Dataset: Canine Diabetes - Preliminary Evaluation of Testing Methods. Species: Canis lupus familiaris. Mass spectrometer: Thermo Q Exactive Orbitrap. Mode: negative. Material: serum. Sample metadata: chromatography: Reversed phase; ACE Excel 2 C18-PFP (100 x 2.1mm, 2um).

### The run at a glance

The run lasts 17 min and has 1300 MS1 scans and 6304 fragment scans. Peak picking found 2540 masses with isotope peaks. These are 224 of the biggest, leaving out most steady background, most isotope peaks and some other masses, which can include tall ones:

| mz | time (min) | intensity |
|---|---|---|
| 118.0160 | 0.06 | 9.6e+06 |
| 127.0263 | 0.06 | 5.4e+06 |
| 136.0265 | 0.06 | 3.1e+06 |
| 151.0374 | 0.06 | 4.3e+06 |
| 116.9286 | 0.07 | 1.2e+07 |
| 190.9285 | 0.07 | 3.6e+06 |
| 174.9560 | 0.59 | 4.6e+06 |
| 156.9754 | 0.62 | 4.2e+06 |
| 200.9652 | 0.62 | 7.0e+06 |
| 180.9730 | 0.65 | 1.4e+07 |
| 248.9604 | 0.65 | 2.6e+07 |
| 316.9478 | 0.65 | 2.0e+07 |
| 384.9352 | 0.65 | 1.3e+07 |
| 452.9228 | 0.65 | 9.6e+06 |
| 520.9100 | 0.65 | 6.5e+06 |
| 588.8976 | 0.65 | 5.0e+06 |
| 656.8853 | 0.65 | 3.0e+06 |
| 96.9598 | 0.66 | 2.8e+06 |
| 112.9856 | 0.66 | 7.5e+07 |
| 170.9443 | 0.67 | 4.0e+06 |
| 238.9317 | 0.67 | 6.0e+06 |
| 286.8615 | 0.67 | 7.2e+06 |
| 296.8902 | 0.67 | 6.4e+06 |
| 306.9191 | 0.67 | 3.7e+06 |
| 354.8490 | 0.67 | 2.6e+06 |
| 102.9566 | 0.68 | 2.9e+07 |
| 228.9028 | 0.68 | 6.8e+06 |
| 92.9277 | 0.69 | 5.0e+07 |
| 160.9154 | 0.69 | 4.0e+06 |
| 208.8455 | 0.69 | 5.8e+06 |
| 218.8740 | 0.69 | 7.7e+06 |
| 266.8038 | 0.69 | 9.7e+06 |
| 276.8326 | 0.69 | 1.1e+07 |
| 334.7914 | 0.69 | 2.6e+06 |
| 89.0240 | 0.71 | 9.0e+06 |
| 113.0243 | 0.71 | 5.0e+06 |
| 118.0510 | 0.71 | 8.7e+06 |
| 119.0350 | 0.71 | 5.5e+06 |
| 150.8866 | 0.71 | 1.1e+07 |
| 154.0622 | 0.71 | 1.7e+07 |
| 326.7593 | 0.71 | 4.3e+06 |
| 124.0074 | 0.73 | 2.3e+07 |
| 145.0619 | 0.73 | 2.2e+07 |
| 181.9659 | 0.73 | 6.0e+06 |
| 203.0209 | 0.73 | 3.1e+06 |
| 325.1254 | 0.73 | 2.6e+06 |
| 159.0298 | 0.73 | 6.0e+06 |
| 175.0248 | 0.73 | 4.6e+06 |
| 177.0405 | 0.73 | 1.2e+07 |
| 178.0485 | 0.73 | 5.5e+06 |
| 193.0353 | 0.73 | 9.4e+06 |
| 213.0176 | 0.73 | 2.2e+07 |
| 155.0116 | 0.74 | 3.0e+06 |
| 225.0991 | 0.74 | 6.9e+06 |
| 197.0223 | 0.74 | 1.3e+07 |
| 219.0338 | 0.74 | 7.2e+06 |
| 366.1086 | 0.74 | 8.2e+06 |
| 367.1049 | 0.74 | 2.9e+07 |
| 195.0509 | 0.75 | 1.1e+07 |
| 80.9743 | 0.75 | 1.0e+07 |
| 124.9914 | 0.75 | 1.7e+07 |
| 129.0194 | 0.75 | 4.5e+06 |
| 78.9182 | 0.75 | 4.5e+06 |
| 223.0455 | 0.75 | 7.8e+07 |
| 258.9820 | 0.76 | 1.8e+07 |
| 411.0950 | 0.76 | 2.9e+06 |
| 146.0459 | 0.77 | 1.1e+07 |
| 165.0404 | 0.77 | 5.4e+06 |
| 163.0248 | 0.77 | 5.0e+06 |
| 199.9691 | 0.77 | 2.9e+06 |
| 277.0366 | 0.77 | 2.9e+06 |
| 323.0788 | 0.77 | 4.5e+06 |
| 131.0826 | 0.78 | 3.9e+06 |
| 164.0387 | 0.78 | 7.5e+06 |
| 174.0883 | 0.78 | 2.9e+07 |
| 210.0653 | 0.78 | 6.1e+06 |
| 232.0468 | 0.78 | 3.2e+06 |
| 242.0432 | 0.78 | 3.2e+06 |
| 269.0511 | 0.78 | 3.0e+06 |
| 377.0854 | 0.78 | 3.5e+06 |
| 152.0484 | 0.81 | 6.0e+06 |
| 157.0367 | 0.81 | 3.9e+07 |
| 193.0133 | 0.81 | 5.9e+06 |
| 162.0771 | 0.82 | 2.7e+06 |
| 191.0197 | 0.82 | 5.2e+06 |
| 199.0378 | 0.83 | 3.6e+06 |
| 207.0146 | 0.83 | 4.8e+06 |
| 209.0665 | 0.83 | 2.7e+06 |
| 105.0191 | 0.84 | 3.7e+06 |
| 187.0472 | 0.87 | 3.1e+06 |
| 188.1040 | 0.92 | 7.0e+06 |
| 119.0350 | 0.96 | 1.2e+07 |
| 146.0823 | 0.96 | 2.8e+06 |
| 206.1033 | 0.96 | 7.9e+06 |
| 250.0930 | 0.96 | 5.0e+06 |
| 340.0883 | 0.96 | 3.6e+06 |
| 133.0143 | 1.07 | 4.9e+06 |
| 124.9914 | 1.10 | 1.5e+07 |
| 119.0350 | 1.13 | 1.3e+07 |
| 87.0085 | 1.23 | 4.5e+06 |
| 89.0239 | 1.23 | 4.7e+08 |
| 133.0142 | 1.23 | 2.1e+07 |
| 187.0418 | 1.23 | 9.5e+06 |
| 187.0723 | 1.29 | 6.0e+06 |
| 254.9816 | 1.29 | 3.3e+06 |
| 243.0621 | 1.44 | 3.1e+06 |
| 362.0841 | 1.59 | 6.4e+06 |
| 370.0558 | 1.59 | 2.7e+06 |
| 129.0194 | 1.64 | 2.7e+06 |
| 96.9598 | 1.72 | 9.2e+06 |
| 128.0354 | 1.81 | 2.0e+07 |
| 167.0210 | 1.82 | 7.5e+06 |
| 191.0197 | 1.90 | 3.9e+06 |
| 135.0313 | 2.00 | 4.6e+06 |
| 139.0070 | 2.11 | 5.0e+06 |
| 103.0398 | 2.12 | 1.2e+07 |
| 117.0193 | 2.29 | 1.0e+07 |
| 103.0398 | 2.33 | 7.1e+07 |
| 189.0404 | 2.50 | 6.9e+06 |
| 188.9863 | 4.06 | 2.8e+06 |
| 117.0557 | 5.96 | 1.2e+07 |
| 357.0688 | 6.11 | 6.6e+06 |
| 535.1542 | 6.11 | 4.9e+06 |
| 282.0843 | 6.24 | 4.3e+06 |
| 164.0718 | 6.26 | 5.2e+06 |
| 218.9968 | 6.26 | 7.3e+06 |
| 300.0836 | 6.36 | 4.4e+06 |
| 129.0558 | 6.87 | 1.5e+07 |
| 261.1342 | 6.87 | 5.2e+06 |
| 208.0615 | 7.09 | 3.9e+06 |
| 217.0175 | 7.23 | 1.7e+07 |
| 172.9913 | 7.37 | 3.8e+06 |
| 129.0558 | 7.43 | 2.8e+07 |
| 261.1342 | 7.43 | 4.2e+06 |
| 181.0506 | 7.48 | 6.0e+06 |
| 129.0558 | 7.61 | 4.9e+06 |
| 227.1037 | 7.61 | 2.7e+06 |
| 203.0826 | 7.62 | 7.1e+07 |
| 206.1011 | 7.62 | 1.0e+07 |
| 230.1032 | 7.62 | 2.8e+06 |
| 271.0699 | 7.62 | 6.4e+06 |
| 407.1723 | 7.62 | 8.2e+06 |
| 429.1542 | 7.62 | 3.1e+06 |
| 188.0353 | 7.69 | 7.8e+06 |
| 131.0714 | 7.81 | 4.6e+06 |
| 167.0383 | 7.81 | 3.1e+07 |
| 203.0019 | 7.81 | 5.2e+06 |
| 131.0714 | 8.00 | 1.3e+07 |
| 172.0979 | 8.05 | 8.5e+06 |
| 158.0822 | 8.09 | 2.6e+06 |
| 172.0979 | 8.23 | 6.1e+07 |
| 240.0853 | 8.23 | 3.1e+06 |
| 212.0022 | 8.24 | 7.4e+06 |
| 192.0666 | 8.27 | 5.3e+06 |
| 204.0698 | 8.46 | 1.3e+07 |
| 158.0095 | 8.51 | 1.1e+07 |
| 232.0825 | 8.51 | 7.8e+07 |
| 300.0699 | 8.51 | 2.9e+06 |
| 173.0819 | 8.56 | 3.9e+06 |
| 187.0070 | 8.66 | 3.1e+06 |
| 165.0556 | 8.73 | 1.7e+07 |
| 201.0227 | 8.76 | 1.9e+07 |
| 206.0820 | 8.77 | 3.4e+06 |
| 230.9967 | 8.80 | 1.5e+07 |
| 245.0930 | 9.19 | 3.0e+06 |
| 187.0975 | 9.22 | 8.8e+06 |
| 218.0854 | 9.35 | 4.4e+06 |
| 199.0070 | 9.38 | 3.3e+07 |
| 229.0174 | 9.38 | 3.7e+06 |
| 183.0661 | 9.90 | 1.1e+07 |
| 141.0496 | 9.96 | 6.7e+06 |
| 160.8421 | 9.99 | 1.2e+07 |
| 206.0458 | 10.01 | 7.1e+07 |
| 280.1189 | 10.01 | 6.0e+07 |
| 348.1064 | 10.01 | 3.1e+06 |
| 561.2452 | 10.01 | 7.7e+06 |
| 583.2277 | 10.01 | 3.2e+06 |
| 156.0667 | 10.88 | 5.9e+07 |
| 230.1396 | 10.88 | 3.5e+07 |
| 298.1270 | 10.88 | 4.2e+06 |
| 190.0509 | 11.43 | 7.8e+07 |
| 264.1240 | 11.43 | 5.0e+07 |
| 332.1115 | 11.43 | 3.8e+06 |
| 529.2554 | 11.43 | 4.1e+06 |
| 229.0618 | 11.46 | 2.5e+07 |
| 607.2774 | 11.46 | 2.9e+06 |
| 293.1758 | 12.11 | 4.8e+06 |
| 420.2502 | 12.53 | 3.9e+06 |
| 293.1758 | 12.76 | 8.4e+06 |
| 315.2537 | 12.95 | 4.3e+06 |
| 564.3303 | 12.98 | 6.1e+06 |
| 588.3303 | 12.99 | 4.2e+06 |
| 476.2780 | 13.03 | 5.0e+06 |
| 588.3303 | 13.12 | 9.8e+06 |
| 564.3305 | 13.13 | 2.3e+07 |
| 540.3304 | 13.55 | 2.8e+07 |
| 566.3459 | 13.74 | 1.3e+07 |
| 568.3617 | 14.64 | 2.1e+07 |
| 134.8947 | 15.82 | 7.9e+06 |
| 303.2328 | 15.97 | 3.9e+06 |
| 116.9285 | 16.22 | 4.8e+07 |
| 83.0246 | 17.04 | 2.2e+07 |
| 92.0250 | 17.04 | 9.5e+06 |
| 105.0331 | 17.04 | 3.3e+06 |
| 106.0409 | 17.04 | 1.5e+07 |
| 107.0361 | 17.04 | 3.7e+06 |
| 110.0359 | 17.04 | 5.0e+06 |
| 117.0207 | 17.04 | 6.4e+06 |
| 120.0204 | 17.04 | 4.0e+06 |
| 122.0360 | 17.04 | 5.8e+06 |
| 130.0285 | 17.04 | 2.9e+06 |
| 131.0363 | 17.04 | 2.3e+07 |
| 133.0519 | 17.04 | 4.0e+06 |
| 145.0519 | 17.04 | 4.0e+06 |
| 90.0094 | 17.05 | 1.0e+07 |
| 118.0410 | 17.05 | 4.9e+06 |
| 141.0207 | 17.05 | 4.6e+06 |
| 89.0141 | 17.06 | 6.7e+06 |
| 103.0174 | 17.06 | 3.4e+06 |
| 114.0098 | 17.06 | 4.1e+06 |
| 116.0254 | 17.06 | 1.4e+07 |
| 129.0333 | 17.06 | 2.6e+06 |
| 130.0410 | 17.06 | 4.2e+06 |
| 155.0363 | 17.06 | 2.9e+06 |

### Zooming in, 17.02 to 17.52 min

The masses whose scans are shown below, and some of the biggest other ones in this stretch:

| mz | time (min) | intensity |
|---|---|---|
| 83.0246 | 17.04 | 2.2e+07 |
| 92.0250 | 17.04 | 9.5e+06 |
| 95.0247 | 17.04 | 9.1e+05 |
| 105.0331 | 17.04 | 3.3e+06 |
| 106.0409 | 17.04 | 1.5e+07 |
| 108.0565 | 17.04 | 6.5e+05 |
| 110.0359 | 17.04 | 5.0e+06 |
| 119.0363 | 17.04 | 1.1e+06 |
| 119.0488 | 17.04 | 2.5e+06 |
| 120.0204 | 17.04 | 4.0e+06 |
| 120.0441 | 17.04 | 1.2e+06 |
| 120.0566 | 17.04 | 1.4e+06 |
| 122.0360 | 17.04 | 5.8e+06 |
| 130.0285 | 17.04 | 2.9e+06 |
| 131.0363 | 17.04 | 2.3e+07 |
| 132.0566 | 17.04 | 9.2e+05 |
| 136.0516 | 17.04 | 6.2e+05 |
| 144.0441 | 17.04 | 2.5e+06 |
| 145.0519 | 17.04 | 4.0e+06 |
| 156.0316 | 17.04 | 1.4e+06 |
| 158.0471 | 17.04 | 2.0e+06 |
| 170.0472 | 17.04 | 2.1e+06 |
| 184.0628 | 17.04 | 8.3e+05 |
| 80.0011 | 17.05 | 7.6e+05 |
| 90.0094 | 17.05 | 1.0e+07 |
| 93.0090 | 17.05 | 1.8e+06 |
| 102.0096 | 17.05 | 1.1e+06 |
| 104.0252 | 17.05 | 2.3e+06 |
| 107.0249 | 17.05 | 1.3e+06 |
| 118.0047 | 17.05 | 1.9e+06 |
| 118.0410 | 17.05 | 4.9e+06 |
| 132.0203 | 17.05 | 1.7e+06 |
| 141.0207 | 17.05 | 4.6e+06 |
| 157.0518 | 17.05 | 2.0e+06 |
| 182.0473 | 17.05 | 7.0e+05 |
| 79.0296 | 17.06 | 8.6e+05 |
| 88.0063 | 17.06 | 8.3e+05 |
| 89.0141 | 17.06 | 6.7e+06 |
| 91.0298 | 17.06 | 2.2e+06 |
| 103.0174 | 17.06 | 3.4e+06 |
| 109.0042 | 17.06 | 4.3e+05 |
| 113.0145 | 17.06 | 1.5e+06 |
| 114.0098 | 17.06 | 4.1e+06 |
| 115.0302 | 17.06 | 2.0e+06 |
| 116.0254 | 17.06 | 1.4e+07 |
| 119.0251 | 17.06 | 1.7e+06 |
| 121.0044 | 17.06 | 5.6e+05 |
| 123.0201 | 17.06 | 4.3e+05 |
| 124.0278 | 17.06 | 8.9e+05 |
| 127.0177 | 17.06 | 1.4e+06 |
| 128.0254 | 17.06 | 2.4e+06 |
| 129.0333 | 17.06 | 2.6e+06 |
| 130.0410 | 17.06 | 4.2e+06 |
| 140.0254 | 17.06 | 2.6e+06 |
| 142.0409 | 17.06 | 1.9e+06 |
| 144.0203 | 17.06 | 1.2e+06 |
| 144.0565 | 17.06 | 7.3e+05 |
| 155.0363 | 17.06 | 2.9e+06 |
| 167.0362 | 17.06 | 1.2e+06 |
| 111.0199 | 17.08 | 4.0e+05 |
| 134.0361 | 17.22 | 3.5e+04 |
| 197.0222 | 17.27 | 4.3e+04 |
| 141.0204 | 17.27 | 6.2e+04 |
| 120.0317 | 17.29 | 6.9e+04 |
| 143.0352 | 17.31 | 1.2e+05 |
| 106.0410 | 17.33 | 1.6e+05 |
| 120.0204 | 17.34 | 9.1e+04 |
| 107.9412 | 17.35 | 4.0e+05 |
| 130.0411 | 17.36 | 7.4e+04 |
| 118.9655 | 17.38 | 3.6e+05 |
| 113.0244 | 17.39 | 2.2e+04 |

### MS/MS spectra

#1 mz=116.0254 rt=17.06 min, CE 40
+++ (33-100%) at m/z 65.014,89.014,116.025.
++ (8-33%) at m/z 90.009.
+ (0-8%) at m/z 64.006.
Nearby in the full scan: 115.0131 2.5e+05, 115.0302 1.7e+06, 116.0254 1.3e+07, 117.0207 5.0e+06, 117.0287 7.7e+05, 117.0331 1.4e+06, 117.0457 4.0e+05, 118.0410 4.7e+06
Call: Likely formula C6H3N3 ([M-H]-, ion C6H2N3-).
Fragment ions:
- 90.009 C4N3- (loss of C2H2)
- 116.025 precursor
Structure candidates for C6H3N3 [M-H]-, most likely first:
- prop-1-ene-1,1,3-tricarbonitrile, N#CCC=C(C#N)C#N 0.12
- 1H-pyrrole-3,4-dicarbonitrile, N#Cc1c[nH]cc1C#N 0.03
- 1H-pyrrole-2,3-dicarbonitrile, N#Cc1cc[nH]c1C#N 0.03
- something else 0.82

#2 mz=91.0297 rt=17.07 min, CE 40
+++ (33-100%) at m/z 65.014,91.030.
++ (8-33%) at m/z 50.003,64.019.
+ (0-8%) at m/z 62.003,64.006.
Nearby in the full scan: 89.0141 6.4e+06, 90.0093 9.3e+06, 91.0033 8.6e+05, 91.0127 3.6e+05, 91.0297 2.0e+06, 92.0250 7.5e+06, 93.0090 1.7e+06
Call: Best ion formula, uncertain: C5H3N2-.
Fragment ions:
- 50.003 C3N- (loss of C2H3N)
- 62.003 C4N- (loss of CH3N)
- 64.006 C3N2-•
- 64.019 C4H2N- (loss of HCN)
- 65.014 C3HN2- (loss of C2H2)
- 91.030 precursor
Structure candidates for C5H4N2 [M-H]-, most likely first:
- Pyrrole-2-carbonitrile, N#Cc1ccc[nH]1 0.10
- cyclopropane-1,1-dicarbonitrile, N#CC1(C#N)CC1 0.04
- 2-ethylidenepropanedinitrile, CC=C(C#N)C#N 0.04
- something else 0.82

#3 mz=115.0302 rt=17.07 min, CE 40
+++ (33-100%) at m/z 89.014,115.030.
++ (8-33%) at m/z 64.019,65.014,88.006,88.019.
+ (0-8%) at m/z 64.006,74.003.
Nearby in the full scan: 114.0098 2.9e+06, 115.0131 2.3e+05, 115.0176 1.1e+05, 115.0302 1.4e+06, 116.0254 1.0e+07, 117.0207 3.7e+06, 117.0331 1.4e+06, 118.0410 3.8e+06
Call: Likely formula C7H4N2 ([M-H]-, ion C7H3N2-).
Fragment ions:
- 65.014 C3HN2- (loss of C4H2)
- 115.030 precursor

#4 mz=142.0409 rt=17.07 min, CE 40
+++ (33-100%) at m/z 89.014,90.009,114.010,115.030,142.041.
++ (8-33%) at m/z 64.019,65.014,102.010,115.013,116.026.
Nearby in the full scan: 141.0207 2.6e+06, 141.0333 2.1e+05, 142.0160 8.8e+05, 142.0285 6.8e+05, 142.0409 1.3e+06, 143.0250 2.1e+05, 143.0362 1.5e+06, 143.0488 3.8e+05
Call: The ion is C8H4N3-.
Fragment ions:
- 64.019 C4H2N- (loss of C4H2N2)
- 65.014 C3HN2- (loss of C5H3N)
- 90.009 C4N3- (loss of C4H4)
- 142.041 precursor

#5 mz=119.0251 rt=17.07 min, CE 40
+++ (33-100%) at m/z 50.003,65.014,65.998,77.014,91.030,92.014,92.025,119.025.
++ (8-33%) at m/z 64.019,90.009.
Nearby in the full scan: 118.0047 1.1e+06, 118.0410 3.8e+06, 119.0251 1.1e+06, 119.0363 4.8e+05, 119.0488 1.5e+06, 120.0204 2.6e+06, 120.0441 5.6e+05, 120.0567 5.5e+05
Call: The ion is C6H3N2O-.
Fragment ions:
- 50.003 C3N- (loss of C3H3NO)
- 64.019 C4H2N- (loss of C2HNO)
- 65.014 C3HN2- (loss of C3H2O)
- 65.998 C3NO- (loss of C3H3N)
- 77.014 C4HN2- (loss of C2H2O)
- 91.030 C5H3N2- (loss of CO)
- 119.025 precursor

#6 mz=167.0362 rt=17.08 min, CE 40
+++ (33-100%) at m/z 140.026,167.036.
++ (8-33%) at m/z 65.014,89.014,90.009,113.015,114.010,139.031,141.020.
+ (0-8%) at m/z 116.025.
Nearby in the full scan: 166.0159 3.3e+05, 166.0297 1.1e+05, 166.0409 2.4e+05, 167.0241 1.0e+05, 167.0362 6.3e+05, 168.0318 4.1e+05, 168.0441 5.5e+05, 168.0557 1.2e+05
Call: The ion is C9H3N4-.
Fragment ions:
- 90.009 C4N3- (loss of C5H3N)
- 167.036 precursor

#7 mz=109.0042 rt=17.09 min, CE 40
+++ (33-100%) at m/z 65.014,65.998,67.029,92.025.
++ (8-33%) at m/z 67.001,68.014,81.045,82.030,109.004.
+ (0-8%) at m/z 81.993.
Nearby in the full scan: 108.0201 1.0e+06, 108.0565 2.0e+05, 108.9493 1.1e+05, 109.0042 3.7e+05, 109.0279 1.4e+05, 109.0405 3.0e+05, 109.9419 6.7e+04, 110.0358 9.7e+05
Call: Best ion formula, uncertain: C4HN2O2-. The spectrum may be mixed.
Fragment ions:
- 65.014 C3HN2- (loss of CO2)
- 65.998 C3NO- (loss of HNCO)
- 81.993 C3NO2- (loss of HCN)
- 109.004 precursor

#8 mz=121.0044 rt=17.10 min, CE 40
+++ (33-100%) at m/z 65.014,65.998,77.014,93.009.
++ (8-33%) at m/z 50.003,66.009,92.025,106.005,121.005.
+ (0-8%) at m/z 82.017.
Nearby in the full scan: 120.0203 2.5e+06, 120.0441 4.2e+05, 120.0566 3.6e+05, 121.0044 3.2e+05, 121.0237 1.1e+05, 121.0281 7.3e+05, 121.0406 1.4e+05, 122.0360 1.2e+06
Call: Likely formula C5H2N2O2 ([M-H]-, ion C5HN2O2-). The spectrum may be mixed.
Fragment ions:
- 50.003 C3N- (loss of C2HNO2)
- 65.014 C3HN2- (loss of C2O2)
- 65.998 C3NO- (loss of C2HNO)
- 77.014 C4HN2- (loss of CO2)
- 93.009 C4HN2O- (loss of CO)
- 121.005 precursor

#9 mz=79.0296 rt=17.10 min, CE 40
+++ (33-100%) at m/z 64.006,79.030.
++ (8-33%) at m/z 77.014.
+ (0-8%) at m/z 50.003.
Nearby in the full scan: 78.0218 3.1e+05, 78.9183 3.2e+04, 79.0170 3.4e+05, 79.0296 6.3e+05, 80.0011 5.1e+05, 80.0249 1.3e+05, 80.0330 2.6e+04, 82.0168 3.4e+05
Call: Best ion formula, uncertain: C4H3N2-.
Fragment ions:
- 50.003 C3N- (loss of CH3N)
- 64.006 C3N2-•
- 79.030 precursor

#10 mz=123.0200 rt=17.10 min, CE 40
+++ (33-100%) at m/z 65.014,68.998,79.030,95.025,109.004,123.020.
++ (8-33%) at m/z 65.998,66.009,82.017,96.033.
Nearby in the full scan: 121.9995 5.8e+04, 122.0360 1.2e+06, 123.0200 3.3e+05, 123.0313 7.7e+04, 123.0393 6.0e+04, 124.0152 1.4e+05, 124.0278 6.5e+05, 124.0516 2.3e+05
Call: The ion is C5H3N2O2-.
Fragment ions:
- 65.014 C3HN2- (loss of C2H2O2)
- 65.998 C3NO- (loss of C2H3NO)
- 68.998 C3HO2- (loss of C2H2N2)
- 79.030 C4H3N2- (loss of CO2)
- 82.017 C3H2N2O-•
- 95.025 C4H3N2O- (loss of CO)
- 109.004 C4HN2O2- (loss of CH2)
- 123.020 precursor

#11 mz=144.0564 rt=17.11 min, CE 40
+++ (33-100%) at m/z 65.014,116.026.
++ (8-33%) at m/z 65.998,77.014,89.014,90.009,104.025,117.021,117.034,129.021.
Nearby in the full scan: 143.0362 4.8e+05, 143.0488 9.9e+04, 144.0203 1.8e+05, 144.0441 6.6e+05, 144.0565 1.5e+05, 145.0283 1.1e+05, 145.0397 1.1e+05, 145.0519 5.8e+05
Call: Neutral losses: C2H4 to 116.026. The spectrum may be mixed.

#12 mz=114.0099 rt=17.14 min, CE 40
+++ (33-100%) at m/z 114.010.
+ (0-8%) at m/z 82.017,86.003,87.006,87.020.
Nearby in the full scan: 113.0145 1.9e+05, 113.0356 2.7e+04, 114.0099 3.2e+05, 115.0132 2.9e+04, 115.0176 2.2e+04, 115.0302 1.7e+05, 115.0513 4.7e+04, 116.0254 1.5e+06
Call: Best ion formula, uncertain: C6N3-. Another ion of the same compound would help confirm this.

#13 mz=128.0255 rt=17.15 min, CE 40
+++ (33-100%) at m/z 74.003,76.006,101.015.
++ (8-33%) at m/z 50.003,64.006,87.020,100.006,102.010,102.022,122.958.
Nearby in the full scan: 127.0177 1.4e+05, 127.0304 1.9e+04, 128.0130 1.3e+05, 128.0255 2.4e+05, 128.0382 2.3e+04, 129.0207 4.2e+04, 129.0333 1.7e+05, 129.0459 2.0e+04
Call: Likely formula C7H3N3 ([M-H]-, ion C7H2N3-).
Fragment ions:
- 50.003 C3N- (loss of C4H2N2)
- 64.006 C3N2-•
- 76.006 C4N2-•

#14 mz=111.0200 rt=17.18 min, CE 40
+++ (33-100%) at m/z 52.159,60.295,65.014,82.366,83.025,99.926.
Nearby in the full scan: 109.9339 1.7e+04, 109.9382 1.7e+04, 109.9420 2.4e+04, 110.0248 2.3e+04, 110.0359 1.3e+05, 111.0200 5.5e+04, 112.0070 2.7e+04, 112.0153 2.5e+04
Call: The ion is C4H3N2O2-. Much of the strong signal is not assigned to this ion.

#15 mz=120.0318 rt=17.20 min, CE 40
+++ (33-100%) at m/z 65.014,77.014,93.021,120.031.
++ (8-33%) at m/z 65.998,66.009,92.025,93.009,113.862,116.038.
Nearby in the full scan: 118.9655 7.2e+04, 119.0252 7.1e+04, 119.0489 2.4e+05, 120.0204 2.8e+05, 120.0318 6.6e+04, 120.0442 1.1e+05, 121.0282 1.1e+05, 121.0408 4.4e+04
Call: Likely formula C4H3N5 ([M-H]-, ion C4H2N5-).
Fragment ions:
- 65.014 C3HN2- (loss of CHN3)
- 120.031 precursor

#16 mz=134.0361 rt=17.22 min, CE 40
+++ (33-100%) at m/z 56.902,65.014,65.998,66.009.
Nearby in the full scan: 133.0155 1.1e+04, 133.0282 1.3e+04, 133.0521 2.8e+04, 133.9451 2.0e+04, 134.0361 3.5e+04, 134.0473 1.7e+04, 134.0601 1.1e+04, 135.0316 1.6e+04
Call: Likely formula C6H5N3O ([M-H]-, ion C6H4N3O-). The spectrum may be mixed.
Fragment ions:
- 65.014 C3HN2- (loss of C3H3NO)
- 65.998 C3NO- (loss of C3H4N2)

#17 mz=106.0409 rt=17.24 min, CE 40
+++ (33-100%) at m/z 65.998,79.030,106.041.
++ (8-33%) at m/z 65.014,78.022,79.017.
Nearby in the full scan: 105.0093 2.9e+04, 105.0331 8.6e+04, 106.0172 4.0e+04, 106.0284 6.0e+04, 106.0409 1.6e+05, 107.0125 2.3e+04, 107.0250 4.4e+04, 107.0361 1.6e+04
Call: Likely formula C5H5N3 ([M-H]-, ion C5H4N3-).
Fragment ions:
- 65.014 C3HN2- (loss of C2H3N)
- 78.022 C4H2N2-•
- 79.017 C3HN3-•
- 79.030 C4H3N2- (loss of HCN)
- 106.041 precursor

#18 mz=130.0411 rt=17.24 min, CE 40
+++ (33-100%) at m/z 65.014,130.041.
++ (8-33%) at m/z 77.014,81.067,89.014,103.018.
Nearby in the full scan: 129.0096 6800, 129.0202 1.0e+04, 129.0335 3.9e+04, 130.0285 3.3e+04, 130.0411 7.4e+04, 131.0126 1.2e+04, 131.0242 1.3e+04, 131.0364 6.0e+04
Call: Likely formula C7H5N3 ([M-H]-, ion C7H4N3-).
Fragment ions:
- 65.014 C3HN2- (loss of C4H3N)
- 77.014 C4HN2- (loss of C3H3N)
- 130.041 precursor

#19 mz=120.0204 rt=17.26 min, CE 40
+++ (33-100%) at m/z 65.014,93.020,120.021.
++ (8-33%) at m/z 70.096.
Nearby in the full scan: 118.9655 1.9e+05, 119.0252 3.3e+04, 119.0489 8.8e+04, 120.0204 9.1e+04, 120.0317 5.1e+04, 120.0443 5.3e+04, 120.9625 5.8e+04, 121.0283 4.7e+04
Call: The ion is C5H2N3O-. This scan alone may not settle the call. The spectrum may be mixed.

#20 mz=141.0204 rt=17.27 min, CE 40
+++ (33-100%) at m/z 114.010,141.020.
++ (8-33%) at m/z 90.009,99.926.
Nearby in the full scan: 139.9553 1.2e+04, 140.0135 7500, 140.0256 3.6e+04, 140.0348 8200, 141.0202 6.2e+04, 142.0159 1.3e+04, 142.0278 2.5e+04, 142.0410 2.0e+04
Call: The ion is C7HN4-. This scan alone may not settle the call.

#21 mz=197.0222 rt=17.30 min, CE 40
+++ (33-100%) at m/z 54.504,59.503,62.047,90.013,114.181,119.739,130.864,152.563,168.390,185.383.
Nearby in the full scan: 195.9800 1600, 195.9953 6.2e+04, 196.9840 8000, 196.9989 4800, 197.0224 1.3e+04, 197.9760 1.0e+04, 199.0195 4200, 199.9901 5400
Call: Best ion formula, uncertain: C6H10ClO5-. Another ion of the same compound would help confirm this. Much of the strong signal is not assigned to this ion. The spectrum may be mixed.

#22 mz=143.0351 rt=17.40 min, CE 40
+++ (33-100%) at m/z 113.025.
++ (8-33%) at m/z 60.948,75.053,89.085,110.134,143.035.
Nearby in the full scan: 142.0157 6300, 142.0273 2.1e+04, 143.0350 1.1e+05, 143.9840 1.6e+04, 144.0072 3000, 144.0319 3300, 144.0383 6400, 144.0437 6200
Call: Likely formula C6H8O4 ([M-H]-, ion C6H7O4-).
Fragment ions:
- 113.025 C5H5O3- (loss of CH2O)
- 143.035 precursor
Structure candidates for C6H8O4 [M-H]-, most likely first:
- Pentenomycin I, O=C1C=CC(O)C1(O)CO 0.06
- CC1=C(O)C(=O)OC1CO (in silico) 0.03
- 3-methyl-5-oxooxolane-3-carboxylic acid, CC1(C(=O)O)COC(=O)C1 0.03
- something else 0.88

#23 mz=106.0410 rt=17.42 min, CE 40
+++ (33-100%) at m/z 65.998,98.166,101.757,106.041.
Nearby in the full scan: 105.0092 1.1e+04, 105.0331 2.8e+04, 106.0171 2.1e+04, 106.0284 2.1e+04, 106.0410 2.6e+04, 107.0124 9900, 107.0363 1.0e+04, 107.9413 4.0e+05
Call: The ion is C5H4N3-. This scan alone may not settle the call. Much of the strong signal is not assigned to this ion. The spectrum may be mixed.

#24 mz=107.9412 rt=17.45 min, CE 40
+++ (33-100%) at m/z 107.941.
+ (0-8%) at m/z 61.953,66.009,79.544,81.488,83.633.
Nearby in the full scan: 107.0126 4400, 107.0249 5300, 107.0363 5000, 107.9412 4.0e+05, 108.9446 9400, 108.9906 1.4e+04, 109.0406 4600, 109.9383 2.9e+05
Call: Best ion formula, uncertain: C2Cl2N-. This scan alone may not settle the call.

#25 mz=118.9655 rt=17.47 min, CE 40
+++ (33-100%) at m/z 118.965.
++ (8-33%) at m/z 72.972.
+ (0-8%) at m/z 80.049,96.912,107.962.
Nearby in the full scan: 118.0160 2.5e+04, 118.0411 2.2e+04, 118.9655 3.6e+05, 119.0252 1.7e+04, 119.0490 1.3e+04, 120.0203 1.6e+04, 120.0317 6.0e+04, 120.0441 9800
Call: Reads as inorganic or metal-containing ion.

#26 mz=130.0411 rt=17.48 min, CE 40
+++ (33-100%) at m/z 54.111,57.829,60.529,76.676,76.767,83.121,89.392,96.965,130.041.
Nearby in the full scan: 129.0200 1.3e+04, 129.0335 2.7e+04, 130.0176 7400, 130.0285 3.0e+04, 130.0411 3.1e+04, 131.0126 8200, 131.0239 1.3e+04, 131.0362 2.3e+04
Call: Best ion formula, uncertain: C7H4N3-. This scan alone may not settle the call. Much of the strong signal is not assigned to this ion. The spectrum may be mixed.

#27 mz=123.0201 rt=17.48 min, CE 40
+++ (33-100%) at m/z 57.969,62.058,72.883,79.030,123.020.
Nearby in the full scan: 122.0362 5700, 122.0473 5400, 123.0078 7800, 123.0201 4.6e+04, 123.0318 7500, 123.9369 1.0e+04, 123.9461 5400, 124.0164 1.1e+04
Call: Best ion formula, uncertain: C5H3N2O2-. Much of the strong signal is not assigned to this ion.

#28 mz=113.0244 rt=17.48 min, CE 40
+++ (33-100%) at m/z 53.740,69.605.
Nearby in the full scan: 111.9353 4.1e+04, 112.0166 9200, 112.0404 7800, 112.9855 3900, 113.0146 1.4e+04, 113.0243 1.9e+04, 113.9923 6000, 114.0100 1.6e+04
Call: Best ion formula, uncertain: C5H5O3-. This scan alone may not settle the call. Much of the strong signal is not assigned to this ion. The spectrum may be mixed.

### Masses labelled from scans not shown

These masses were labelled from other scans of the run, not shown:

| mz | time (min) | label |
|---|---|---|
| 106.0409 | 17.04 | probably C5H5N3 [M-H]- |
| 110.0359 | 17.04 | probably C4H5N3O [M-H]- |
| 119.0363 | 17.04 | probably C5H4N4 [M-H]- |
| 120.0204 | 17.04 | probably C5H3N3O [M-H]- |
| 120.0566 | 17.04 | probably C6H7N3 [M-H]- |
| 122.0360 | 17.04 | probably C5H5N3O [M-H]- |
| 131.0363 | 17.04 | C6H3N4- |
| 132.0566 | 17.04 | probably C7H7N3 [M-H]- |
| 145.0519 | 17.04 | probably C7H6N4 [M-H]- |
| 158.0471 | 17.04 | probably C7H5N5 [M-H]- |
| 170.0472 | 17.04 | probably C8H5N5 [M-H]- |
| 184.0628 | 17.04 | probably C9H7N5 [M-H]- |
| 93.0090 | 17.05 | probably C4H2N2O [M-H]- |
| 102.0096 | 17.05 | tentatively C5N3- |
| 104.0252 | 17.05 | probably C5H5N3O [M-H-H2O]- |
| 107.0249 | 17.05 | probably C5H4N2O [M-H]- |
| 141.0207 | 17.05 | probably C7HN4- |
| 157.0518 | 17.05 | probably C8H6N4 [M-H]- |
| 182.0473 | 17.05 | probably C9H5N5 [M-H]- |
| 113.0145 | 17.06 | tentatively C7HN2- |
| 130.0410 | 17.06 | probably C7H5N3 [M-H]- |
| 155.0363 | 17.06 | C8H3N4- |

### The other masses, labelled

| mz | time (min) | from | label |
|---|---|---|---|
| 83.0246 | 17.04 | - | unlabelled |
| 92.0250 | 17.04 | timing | probably [M-H-H2O]- of the molecule that gives 110.0359 (C4H5N3O) |
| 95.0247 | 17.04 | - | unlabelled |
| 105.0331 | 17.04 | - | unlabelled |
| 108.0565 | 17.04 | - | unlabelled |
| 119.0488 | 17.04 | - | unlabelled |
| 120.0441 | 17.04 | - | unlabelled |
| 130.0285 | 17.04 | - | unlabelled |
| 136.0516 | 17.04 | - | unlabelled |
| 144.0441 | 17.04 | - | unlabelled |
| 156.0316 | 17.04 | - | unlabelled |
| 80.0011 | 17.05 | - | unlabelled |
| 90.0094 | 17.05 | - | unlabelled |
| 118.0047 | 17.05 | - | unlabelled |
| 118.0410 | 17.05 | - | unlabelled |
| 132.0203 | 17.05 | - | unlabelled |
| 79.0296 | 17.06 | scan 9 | tentatively C4H3N2- |
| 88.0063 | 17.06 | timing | probably an in-source fragment of the molecule that gives 115.0302 (C7H4N2) |
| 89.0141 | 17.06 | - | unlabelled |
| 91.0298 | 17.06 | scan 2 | tentatively C5H3N2- |
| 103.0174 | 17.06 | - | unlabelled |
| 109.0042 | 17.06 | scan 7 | tentatively C4HN2O2- (the spectrum may be mixed) |
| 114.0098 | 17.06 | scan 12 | tentatively C6N3- |
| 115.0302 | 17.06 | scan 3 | probably C7H4N2 [M-H]- |
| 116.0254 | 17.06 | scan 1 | probably C6H3N3 [M-H]- |
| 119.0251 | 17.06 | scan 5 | C6H3N2O- |
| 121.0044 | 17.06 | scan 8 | probably C5H2N2O2 [M-H]- (the spectrum may be mixed) |
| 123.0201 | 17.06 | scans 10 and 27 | C5H3N2O2- |
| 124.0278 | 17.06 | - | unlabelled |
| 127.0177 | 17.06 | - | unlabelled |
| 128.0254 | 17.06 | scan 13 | probably C7H3N3 [M-H]- |
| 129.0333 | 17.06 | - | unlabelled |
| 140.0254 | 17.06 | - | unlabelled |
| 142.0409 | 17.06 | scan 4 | C8H4N3- |
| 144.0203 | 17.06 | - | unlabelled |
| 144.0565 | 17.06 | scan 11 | unlabelled |
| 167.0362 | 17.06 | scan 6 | C9H3N4- |
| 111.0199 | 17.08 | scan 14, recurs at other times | probably C4H3N2O2- (the spectrum may be mixed) (perhaps background, or a peak's tail) |
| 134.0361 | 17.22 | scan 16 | probably C6H5N3O [M-H]- (the spectrum may be mixed) |
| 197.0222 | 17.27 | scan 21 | tentatively C6H10ClO5- (the spectrum may be mixed) |
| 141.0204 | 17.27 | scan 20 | probably C7HN4- |
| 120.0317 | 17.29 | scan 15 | probably C4H3N5 [M-H]- |
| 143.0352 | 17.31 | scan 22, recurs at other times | probably C6H8O4 [M-H]- (perhaps background, or a peak's tail) |
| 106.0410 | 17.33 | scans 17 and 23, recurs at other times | probably C5H5N3 [M-H]- (perhaps background, or a peak's tail) |
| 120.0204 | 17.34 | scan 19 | probably C5H2N3O- (the spectrum may be mixed) |
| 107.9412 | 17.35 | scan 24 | tentatively C2Cl2N- |
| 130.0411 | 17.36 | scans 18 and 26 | probably C7H5N3 [M-H]- |
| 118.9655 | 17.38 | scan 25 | probably an inorganic or metal-containing ion |
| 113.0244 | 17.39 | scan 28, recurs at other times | tentatively C5H5O3- (the spectrum may be mixed) (perhaps background, or a peak's tail) |

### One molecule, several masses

- At 17.04 min, 2 masses probably come from one molecule, C4H5N3O: 110.0359 [M-H]- and 92.0250 [M-H-H2O]-.
- At 17.06 min, 2 masses probably come from one molecule, C7H4N2: 115.0302 [M-H]- and 88.0063 fragment.